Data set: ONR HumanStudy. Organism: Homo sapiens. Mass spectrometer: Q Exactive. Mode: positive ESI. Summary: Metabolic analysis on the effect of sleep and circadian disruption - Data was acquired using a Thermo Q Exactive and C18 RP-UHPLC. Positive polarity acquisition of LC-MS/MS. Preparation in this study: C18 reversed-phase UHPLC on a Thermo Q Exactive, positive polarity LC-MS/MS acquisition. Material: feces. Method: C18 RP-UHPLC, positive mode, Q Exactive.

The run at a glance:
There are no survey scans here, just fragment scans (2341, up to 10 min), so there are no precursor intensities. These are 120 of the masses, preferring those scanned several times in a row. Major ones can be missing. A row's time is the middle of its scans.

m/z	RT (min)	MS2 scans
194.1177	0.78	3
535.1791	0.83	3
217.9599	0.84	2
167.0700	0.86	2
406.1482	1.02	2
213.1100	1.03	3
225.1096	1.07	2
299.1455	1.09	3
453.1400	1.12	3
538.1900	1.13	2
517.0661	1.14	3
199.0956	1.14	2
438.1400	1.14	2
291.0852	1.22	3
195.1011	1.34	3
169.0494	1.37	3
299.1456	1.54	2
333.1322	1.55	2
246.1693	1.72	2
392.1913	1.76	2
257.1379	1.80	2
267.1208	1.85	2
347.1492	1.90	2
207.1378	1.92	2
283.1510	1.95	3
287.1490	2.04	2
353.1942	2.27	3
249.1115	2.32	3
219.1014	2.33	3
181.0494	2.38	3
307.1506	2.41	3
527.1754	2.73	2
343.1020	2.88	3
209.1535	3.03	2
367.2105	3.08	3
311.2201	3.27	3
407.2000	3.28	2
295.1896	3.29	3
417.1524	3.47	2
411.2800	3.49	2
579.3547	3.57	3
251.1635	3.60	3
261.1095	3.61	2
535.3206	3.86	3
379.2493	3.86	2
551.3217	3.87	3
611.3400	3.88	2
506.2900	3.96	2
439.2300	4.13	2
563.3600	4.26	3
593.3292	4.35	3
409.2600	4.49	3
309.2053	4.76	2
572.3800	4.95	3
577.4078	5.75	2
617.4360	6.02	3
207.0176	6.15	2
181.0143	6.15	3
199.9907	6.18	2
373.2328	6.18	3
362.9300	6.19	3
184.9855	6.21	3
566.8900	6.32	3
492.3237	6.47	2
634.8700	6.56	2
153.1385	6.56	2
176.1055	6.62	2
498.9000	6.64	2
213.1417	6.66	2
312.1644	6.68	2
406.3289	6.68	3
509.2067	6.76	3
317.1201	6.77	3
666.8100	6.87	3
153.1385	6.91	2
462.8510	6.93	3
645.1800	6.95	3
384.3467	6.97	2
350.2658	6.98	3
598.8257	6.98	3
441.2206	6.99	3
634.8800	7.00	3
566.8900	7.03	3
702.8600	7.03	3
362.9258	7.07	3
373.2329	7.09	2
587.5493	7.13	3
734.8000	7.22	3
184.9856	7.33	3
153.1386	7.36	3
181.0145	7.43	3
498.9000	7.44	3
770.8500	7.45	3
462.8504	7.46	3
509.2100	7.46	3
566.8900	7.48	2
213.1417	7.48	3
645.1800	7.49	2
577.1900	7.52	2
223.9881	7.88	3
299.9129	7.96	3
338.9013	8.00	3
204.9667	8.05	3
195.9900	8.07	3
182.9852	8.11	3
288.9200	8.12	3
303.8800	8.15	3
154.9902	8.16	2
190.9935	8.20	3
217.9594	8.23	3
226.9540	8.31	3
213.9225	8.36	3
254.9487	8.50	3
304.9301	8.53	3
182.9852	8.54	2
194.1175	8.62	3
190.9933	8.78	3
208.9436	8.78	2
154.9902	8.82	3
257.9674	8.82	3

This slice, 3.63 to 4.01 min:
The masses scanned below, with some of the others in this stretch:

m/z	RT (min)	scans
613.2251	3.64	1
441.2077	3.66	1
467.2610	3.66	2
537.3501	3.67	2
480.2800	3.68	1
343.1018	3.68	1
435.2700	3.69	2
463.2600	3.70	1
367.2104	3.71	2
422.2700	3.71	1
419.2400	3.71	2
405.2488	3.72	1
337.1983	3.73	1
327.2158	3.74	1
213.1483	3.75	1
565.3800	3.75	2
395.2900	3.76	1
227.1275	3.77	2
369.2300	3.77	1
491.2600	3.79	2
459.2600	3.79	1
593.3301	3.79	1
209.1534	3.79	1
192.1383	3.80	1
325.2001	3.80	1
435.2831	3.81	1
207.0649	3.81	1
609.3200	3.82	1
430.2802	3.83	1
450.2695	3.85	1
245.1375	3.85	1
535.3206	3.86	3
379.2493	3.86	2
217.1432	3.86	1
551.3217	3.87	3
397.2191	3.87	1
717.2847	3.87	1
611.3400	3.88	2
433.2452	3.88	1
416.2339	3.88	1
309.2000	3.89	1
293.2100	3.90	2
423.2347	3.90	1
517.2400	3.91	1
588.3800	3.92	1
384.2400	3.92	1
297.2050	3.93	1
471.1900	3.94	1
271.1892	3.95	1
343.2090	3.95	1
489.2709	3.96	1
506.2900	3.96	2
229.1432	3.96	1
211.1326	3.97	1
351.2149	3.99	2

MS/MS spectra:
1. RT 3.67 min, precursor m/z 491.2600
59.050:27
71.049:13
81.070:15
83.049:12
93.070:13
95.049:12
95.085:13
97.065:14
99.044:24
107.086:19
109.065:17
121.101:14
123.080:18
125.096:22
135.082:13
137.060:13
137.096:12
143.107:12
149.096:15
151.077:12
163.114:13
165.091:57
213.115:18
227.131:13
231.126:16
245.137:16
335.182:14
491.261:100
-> Ion formula probably C25H40NaO8+. A better scan would help confirm this.
Assigned peaks: 59.050 C3H7O+; 71.049 C4H7O+; 81.070 C6H9+; 83.049 C5H7O+; 93.070 C7H9+; 95.049 C6H7O+; 95.085 C7H11+; 97.065 C6H9O+; 99.044 C5H7O2+; 107.086 C8H11+; 109.065 C7H9O+; 137.060 C8H9O2+; 137.096 C9H13O+; 143.107 C8H15O2+; 165.091 C10H13O2+; 491.261 C25H40NaO8+ precursor

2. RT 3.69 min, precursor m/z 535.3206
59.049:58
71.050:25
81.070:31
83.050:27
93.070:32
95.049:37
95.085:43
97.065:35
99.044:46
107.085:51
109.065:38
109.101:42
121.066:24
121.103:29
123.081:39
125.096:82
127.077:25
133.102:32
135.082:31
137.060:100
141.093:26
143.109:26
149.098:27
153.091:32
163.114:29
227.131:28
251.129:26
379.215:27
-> By mass alone: 133.102 C10H13+, 127.077 C7H11O2+, 109.101 C8H13+, 107.085 C8H11+, 81.070 C6H9+, 59.049 C3H7O+.

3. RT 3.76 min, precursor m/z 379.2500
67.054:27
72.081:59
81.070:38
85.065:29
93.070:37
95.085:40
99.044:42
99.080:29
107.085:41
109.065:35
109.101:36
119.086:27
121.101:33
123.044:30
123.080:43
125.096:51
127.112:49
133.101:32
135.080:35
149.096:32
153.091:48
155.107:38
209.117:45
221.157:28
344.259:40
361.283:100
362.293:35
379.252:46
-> Composition C22H35O5+; not identified further.
Assigned peaks: 67.054 C5H7+; 81.070 C6H9+; 85.065 C5H9O+; 93.070 C7H9+; 95.085 C7H11+; 99.044 C5H7O2+; 99.080 C6H11O+; 107.085 C8H11+; 109.065 C7H9O+; 109.101 C8H13+; 119.086 C9H11+; 123.044 C7H7O2+; 127.112 C8H15O+; 133.101 C10H13+; 153.091 C9H13O2+; 155.107 C9H15O2+; 209.117 C12H17O3+; 379.252 C22H35O5+ precursor

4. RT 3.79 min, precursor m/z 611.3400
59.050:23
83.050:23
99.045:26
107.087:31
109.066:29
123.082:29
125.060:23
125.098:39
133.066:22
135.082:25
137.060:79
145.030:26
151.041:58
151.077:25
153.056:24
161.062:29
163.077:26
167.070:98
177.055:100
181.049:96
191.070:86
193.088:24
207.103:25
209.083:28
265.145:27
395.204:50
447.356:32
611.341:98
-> Ion formula probably C33H47N4O7+. A better scan would help confirm this.
Assigned peaks: 59.050 C3H7O+; 83.050 C5H7O+; 99.045 C5H7O2+; 107.087 C8H11+; 109.066 C7H9O+; 125.060 C7H9O2+; 137.060 C8H9O2+; 167.070 C9H11O3+; 177.055 C10H9O3+; 191.070 C11H11O3+; 395.204 C21H31O7+; 611.341 C33H47N4O7+ precursor

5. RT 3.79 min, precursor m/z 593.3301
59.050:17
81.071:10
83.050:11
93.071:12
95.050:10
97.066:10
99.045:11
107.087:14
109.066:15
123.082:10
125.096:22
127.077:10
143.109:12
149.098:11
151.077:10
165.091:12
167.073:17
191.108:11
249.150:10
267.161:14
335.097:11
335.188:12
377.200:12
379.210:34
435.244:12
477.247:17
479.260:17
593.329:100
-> Ion formula probably C33H45N4O6+. Class: Tetrapyrroles and derivatives. A better scan would help confirm this.
Assigned peaks: 59.050 C3H7O+; 81.071 C6H9+; 83.050 C5H7O+; 93.071 C7H9+; 95.050 C6H7O+; 97.066 C6H9O+; 99.045 C5H7O2+; 107.087 C8H11+; 109.066 C7H9O+; 127.077 C7H11O2+; 151.077 C9H11O2+; 165.091 C10H13O2+; 191.108 C12H15O2+; 249.150 C15H21O3+; 335.097 C14H15N4O6+; 377.200 C22H25N4O2+; 435.244 C30H31N2O+; 477.247 C27H33N4O4+; 593.329 C33H45N4O6+ precursor
Candidates for C33H44N4O6 [M+H]+, with the chance of each: CCC1=C(C)C(Cc2[nH]c(C=C3N=C(CC4NC(=O)C(C)C4CC)C(C)=C3CCC(=O)O)c(CCC(=O)O)c2C)NC1=O (in silico) 11%; not listed 89%

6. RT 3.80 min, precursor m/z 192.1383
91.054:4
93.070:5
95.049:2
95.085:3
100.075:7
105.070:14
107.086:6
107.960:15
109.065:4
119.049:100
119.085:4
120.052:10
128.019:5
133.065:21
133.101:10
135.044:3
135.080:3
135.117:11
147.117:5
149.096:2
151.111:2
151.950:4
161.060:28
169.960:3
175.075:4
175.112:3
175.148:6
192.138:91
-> Composition C12H18NO+; not identified further.
Assigned peaks: 93.070 C7H9+ (C5H9NO lost); 100.075 C5H10NO+ (C7H8 lost); 105.070 C8H9+ (C4H9NO lost); 107.086 C8H11+ (C4H7NO lost); 119.049 C8H7O+ (C4H11N lost); 133.065 C9H9O+ (C3H9N lost); 133.101 C10H13+ (C2H5NO lost); 135.117 C10H15+ (C2H3NO lost); 147.117 C11H15+ (CH3NO lost); 192.138 C12H18NO+ precursor

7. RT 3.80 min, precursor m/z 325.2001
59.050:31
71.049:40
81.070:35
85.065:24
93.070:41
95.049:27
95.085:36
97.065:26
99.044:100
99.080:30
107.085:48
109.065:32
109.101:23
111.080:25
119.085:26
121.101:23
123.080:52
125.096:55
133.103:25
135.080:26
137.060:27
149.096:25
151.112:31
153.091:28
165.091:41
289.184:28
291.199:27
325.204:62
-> C18H29O5+; most likely C18H28O5 as [M+H]+. No structure assigned.
Assigned peaks: 59.050 C3H7O+; 71.049 C4H7O+; 81.070 C6H9+; 85.065 C5H9O+; 93.070 C7H9+; 95.049 C6H7O+; 95.085 C7H11+; 97.065 C6H9O+; 99.044 C5H7O2+; 99.080 C6H11O+; 107.085 C8H11+; 109.065 C7H9O+; 109.101 C8H13+; 111.080 C7H11O+; 119.085 C9H11+; 137.060 C8H9O2+; 151.112 C10H15O+; 153.091 C9H13O2+; 165.091 C10H13O2+; 325.204 C18H29O5+ precursor
Candidates for C18H28O5 [M+H]+, with the chance of each: Hymeglusin, CC(=CC(=O)O)C=C(C)CC(C)CCCCC1OC(=O)C1CO 9%; CC12CC3OCCCC3OC1CC1OC3CCCOC3CC1O2 5%; not listed 86%

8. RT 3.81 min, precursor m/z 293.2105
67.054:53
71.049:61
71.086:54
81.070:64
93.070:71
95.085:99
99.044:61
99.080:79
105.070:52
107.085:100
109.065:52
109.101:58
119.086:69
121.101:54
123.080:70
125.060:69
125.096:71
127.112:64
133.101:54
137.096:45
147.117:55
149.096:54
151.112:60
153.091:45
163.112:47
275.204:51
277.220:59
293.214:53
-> Composition C18H29O3+; not identified further.
Assigned peaks: 67.054 C5H7+; 71.049 C4H7O+; 71.086 C5H11+; 81.070 C6H9+; 93.070 C7H9+; 95.085 C7H11+; 99.044 C5H7O2+; 99.080 C6H11O+; 105.070 C8H9+; 107.085 C8H11+; 109.065 C7H9O+; 109.101 C8H13+; 119.086 C9H11+; 125.060 C7H9O2+; 127.112 C8H15O+; 133.101 C10H13+; 137.096 C9H13O+; 147.117 C11H15+; 151.112 C10H15O+; 153.091 C9H13O2+; 163.112 C11H15O+; 293.214 C18H29O3+ precursor

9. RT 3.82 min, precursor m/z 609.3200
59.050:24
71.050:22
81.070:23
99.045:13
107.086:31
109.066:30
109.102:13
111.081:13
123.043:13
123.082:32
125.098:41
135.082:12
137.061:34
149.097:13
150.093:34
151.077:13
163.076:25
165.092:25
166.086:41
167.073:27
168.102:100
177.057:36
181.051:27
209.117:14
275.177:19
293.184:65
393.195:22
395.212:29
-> Ion formula probably C32H49O11+. A better scan would help confirm this.
Assigned peaks: 59.050 C3H7O+; 71.050 C4H7O+; 81.070 C6H9+; 99.045 C5H7O2+; 107.086 C8H11+; 109.066 C7H9O+; 109.102 C8H13+; 111.081 C7H11O+; 123.043 C7H7O2+; 137.061 C8H9O2+; 151.077 C9H11O2+; 163.076 C10H11O2+; 165.092 C10H13O2+; 209.117 C12H17O3+

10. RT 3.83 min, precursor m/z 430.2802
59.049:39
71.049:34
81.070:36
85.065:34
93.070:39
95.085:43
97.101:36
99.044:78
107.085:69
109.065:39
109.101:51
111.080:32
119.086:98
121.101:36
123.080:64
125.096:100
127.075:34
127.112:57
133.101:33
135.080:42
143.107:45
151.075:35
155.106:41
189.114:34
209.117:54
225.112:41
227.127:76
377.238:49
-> Composition C22H40NO7+; not identified further.
Assigned peaks: 59.049 C3H7O+; 71.049 C4H7O+; 81.070 C6H9+; 85.065 C5H9O+; 93.070 C7H9+; 95.085 C7H11+; 97.101 C7H13+; 99.044 C5H7O2+; 107.085 C8H11+; 109.065 C7H9O+; 109.101 C8H13+; 111.080 C7H11O+; 119.086 C9H11+; 127.075 C7H11O2+; 127.112 C8H15O+; 133.101 C10H13+; 143.107 C8H15O2+; 151.075 C9H11O2+; 155.106 C9H15O2+; 209.117 C12H17O3+; 225.112 C12H17O4+; 227.127 C12H19O4+

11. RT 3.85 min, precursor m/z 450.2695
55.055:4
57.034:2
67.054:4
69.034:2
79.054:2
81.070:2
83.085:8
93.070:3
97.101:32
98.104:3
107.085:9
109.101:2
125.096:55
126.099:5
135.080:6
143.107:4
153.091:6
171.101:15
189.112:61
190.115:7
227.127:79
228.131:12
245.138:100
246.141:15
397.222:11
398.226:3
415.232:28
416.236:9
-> Ion formula probably C21H40NO9+.
Assigned peaks: 55.055 C4H7+; 83.085 C6H11+; 97.101 C7H13+; 107.085 C8H11+; 143.107 C8H15O2+; 153.091 C9H13O2+; 171.101 C9H15O3+; 189.112 C9H17O4+; 227.127 C12H19O4+; 245.138 C12H21O5+; 397.222 C21H33O7+ (2 H2O + NH3 lost); 415.232 C21H35O8+ (H2O + NH3 lost)

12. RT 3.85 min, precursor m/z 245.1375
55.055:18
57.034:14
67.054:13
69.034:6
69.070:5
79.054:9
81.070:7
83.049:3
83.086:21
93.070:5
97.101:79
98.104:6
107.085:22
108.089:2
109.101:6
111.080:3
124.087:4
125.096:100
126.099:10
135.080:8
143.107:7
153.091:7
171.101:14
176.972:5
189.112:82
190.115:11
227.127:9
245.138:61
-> Composition C12H21O5+; not identified further.
Assigned peaks: 55.055 C4H7+; 57.034 C3H5O+; 67.054 C5H7+; 69.034 C4H5O+; 69.070 C5H9+; 79.054 C6H7+; 81.070 C6H9+; 83.086 C6H11+; 93.070 C7H9+; 97.101 C7H13+; 107.085 C8H11+; 109.101 C8H13+; 143.107 C8H15O2+; 153.091 C9H13O2+ (C3H8O3 lost); 171.101 C9H15O3+ (C3H6O2 lost); 189.112 C9H17O4+ (C3H4O lost); 227.127 C12H19O4+ (H2O lost); 245.138 C12H21O5+ precursor

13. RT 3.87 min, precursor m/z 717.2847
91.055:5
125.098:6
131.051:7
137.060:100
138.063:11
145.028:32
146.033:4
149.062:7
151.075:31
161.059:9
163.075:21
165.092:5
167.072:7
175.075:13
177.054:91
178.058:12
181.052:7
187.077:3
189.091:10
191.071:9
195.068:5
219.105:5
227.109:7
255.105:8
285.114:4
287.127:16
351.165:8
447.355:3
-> Composition C40H45O12+; not identified further.
Assigned peaks: 91.055 C7H7+; 137.060 C8H9O2+; 145.028 C9H5O2+; 151.075 C9H11O2+; 161.059 C10H9O2+; 163.075 C10H11O2+; 165.092 C10H13O2+; 175.075 C11H11O2+; 177.054 C10H9O3+; 189.091 C12H13O2+; 191.071 C11H11O3+; 285.114 C17H17O4+; 287.127 C17H19O4+; 351.165 C15H27O9+

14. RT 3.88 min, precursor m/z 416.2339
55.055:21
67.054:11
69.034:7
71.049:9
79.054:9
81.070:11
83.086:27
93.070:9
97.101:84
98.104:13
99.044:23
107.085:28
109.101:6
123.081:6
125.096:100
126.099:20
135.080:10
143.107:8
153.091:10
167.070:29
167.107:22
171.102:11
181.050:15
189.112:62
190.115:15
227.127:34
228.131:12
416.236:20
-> By mass alone: 109.101 C8H13+, 107.085 C8H11+, 97.101 C7H13+, 93.070 C7H9+, 83.086 C6H11+, 81.070 C6H9+, 79.054 C6H7+, 67.054 C5H7+, 55.055 C4H7+.

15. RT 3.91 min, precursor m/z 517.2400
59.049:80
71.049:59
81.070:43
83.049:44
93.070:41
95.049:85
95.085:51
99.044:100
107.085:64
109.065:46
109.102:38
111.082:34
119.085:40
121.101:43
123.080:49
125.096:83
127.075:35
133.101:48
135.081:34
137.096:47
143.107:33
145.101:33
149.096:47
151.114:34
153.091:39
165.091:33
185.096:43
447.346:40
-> C28H37O9+; most likely C28H36O9 as [M+H]+. No structure assigned. A better scan would help confirm this.
Assigned peaks: 59.049 C3H7O+; 71.049 C4H7O+; 81.070 C6H9+; 83.049 C5H7O+; 93.070 C7H9+; 95.049 C6H7O+; 95.085 C7H11+; 99.044 C5H7O2+; 107.085 C8H11+; 109.065 C7H9O+; 109.102 C8H13+; 111.082 C7H11O+; 119.085 C9H11+; 127.075 C7H11O2+; 133.101 C10H13+; 137.096 C9H13O+; 143.107 C8H15O2+; 145.101 C11H13+; 153.091 C9H13O2+; 165.091 C10H13O2+; 185.096 C13H13O+

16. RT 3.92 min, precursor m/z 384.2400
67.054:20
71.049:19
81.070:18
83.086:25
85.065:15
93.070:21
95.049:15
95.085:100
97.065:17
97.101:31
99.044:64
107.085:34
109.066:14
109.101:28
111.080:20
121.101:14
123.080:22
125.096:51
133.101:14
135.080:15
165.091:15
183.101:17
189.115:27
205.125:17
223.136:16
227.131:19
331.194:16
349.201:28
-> Composition C20H34NO6+; not identified further.
Assigned peaks: 67.054 C5H7+; 71.049 C4H7O+; 81.070 C6H9+; 83.086 C6H11+; 85.065 C5H9O+; 93.070 C7H9+; 95.049 C6H7O+; 95.085 C7H11+; 97.065 C6H9O+; 97.101 C7H13+; 99.044 C5H7O2+; 107.085 C8H11+; 109.066 C7H9O+; 109.101 C8H13+; 111.080 C7H11O+; 133.101 C10H13+; 165.091 C10H13O2+; 183.101 C10H15O3+; 349.201 C20H29O5+ (H2O + NH3 lost)

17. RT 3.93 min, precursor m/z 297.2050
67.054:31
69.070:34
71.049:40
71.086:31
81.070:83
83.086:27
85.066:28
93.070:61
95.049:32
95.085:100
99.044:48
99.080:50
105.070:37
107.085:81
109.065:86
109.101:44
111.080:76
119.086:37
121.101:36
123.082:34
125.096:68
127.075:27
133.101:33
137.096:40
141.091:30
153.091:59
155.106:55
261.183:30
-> Ion formula probably C17H29O4+.
Assigned peaks: 67.054 C5H7+; 69.070 C5H9+; 71.049 C4H7O+; 71.086 C5H11+; 81.070 C6H9+; 83.086 C6H11+; 85.066 C5H9O+; 93.070 C7H9+; 95.049 C6H7O+; 95.085 C7H11+; 99.044 C5H7O2+; 99.080 C6H11O+; 105.070 C8H9+; 107.085 C8H11+; 109.065 C7H9O+; 109.101 C8H13+; 111.080 C7H11O+; 119.086 C9H11+; 127.075 C7H11O2+; 133.101 C10H13+; 137.096 C9H13O+; 141.091 C8H13O2+; 153.091 C9H13O2+; 155.106 C9H15O2+; 261.183 C17H25O2+ (2 H2O lost)

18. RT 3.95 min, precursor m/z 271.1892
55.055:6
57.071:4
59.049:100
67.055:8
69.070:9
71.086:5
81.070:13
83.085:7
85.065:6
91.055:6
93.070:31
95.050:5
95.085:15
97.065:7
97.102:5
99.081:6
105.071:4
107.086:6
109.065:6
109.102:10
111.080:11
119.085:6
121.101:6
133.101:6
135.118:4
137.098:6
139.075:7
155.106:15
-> C15H27O4+; most likely C15H26O4 as [M+H]+. No structure assigned.
Assigned peaks: 55.055 C4H7+; 57.071 C4H9+; 59.049 C3H7O+; 67.055 C5H7+; 69.070 C5H9+; 71.086 C5H11+; 81.070 C6H9+; 83.085 C6H11+; 85.065 C5H9O+; 91.055 C7H7+; 93.070 C7H9+; 95.050 C6H7O+; 95.085 C7H11+; 97.065 C6H9O+; 97.102 C7H13+; 99.081 C6H11O+; 105.071 C8H9+; 107.086 C8H11+; 109.065 C7H9O+; 109.102 C8H13+; 111.080 C7H11O+; 119.085 C9H11+; 133.101 C10H13+; 139.075 C8H11O2+; 155.106 C9H15O2+

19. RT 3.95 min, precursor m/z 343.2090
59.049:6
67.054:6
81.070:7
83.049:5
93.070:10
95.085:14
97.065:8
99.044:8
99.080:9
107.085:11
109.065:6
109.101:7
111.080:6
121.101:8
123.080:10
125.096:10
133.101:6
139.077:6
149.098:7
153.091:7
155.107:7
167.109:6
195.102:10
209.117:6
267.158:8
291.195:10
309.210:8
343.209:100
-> Composition C18H31O6+; not identified further. This ion alone may not settle the call.
Assigned peaks: 59.049 C3H7O+; 67.054 C5H7+; 81.070 C6H9+; 83.049 C5H7O+; 93.070 C7H9+; 95.085 C7H11+; 97.065 C6H9O+; 99.044 C5H7O2+; 99.080 C6H11O+; 107.085 C8H11+; 109.065 C7H9O+; 109.101 C8H13+; 111.080 C7H11O+; 133.101 C10H13+; 153.091 C9H13O2+; 155.107 C9H15O2+; 195.102 C11H15O3+; 209.117 C12H17O3+; 267.158 C15H23O4+ (C3H8O2 lost); 343.209 C18H31O6+ precursor

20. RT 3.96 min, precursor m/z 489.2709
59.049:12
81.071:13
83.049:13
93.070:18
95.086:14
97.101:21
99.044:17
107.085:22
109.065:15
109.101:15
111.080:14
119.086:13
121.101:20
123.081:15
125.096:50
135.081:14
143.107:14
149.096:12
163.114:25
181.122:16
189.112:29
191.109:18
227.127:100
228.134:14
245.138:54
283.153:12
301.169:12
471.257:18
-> Composition C24H41O10+; not identified further.
Assigned peaks: 59.049 C3H7O+; 81.071 C6H9+; 83.049 C5H7O+; 93.070 C7H9+; 95.086 C7H11+; 97.101 C7H13+; 99.044 C5H7O2+; 107.085 C8H11+; 109.065 C7H9O+; 109.101 C8H13+; 111.080 C7H11O+; 119.086 C9H11+; 143.107 C8H15O2+; 181.122 C11H17O2+; 189.112 C9H17O4+; 227.127 C12H19O4+; 245.138 C12H21O5+; 283.153 C15H23O5+; 471.257 C24H39O9+ (H2O lost)

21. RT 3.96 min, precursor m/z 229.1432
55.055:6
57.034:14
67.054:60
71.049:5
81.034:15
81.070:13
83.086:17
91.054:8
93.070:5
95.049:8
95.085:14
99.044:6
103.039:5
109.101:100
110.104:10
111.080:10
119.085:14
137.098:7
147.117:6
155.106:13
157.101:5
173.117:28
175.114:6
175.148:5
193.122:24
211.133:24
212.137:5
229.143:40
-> Composition C12H21O4+; not identified further.
Assigned peaks: 55.055 C4H7+; 57.034 C3H5O+; 67.054 C5H7+; 71.049 C4H7O+; 81.034 C5H5O+; 81.070 C6H9+; 83.086 C6H11+; 91.054 C7H7+; 93.070 C7H9+; 95.049 C6H7O+; 95.085 C7H11+; 99.044 C5H7O2+; 103.039 C4H7O3+; 109.101 C8H13+; 111.080 C7H11O+; 119.085 C9H11+; 147.117 C11H15+; 155.106 C9H15O2+ (C3H6O2 lost); 157.101 C12H13+; 173.117 C9H17O3+ (C3H4O lost); 193.122 C12H17O2+ (2 H2O lost); 211.133 C12H19O3+ (H2O lost); 229.143 C12H21O4+ precursor

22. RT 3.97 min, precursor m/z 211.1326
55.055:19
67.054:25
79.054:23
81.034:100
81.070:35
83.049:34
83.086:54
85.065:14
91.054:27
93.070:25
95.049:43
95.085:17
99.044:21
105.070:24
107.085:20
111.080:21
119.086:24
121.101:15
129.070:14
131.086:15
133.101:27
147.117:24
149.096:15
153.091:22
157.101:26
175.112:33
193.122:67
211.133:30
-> Composition C12H19O3+; not identified further.
Assigned peaks: 55.055 C4H7+; 67.054 C5H7+; 79.054 C6H7+; 81.034 C5H5O+; 81.070 C6H9+; 83.049 C5H7O+; 83.086 C6H11+; 85.065 C5H9O+; 91.054 C7H7+; 93.070 C7H9+; 95.049 C6H7O+; 95.085 C7H11+; 99.044 C5H7O2+; 105.070 C8H9+; 107.085 C8H11+; 111.080 C7H11O+; 119.086 C9H11+ (C3H8O3 lost); 129.070 C10H9+; 131.086 C10H11+; 133.101 C10H13+ (C2H6O3 lost); 147.117 C11H15+ (CH2O2 + H2O lost); 153.091 C9H13O2+ (C3H6O lost); 157.101 C12H13+ (3 H2O lost); 175.112 C12H15O+ (2 H2O lost); 193.122 C12H17O2+ (H2O lost); 211.133 C12H19O3+ precursor

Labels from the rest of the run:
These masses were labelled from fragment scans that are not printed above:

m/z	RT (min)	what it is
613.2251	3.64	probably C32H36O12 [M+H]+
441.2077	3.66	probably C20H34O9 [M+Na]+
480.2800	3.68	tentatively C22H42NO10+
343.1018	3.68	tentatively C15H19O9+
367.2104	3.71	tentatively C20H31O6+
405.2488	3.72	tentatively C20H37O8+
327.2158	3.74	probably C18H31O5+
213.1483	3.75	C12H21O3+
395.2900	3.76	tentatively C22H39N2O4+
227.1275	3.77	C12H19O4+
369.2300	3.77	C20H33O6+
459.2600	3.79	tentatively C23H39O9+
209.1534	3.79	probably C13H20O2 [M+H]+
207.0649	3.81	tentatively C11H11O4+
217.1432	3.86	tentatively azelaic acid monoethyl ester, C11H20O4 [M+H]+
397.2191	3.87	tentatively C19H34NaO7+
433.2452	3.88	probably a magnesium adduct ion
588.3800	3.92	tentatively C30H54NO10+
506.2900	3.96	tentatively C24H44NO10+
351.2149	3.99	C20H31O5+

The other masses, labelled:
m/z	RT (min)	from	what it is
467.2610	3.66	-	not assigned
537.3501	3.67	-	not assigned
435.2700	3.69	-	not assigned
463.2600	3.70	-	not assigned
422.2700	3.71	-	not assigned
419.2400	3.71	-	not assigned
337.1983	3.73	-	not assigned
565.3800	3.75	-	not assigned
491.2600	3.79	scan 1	tentatively C25H40NaO8+
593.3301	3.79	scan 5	tentatively C33H45N4O6+
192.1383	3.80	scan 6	C12H18NO+
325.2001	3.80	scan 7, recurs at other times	probably C18H28O5 [M+H]+ (perhaps background, or a peak's tail)
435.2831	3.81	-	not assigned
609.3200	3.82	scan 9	tentatively C32H49O11+
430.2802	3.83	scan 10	C22H40NO7+
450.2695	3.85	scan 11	tentatively C21H40NO9+
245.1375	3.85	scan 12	C12H21O5+
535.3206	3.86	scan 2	not assigned
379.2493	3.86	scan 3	C22H35O5+
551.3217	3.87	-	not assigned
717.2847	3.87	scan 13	C40H45O12+
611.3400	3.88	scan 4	tentatively C33H47N4O7+
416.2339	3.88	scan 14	not assigned
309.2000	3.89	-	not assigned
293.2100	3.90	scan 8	C18H29O3+
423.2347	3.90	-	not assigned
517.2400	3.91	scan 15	probably C28H36O9 [M+H]+
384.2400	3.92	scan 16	C20H34NO6+
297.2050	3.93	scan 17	tentatively C17H29O4+
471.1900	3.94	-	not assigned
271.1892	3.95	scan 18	probably C15H26O4 [M+H]+
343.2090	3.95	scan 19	probably C18H31O6+
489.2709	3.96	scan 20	C24H41O10+
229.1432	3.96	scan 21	C12H21O4+
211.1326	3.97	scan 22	C12H19O3+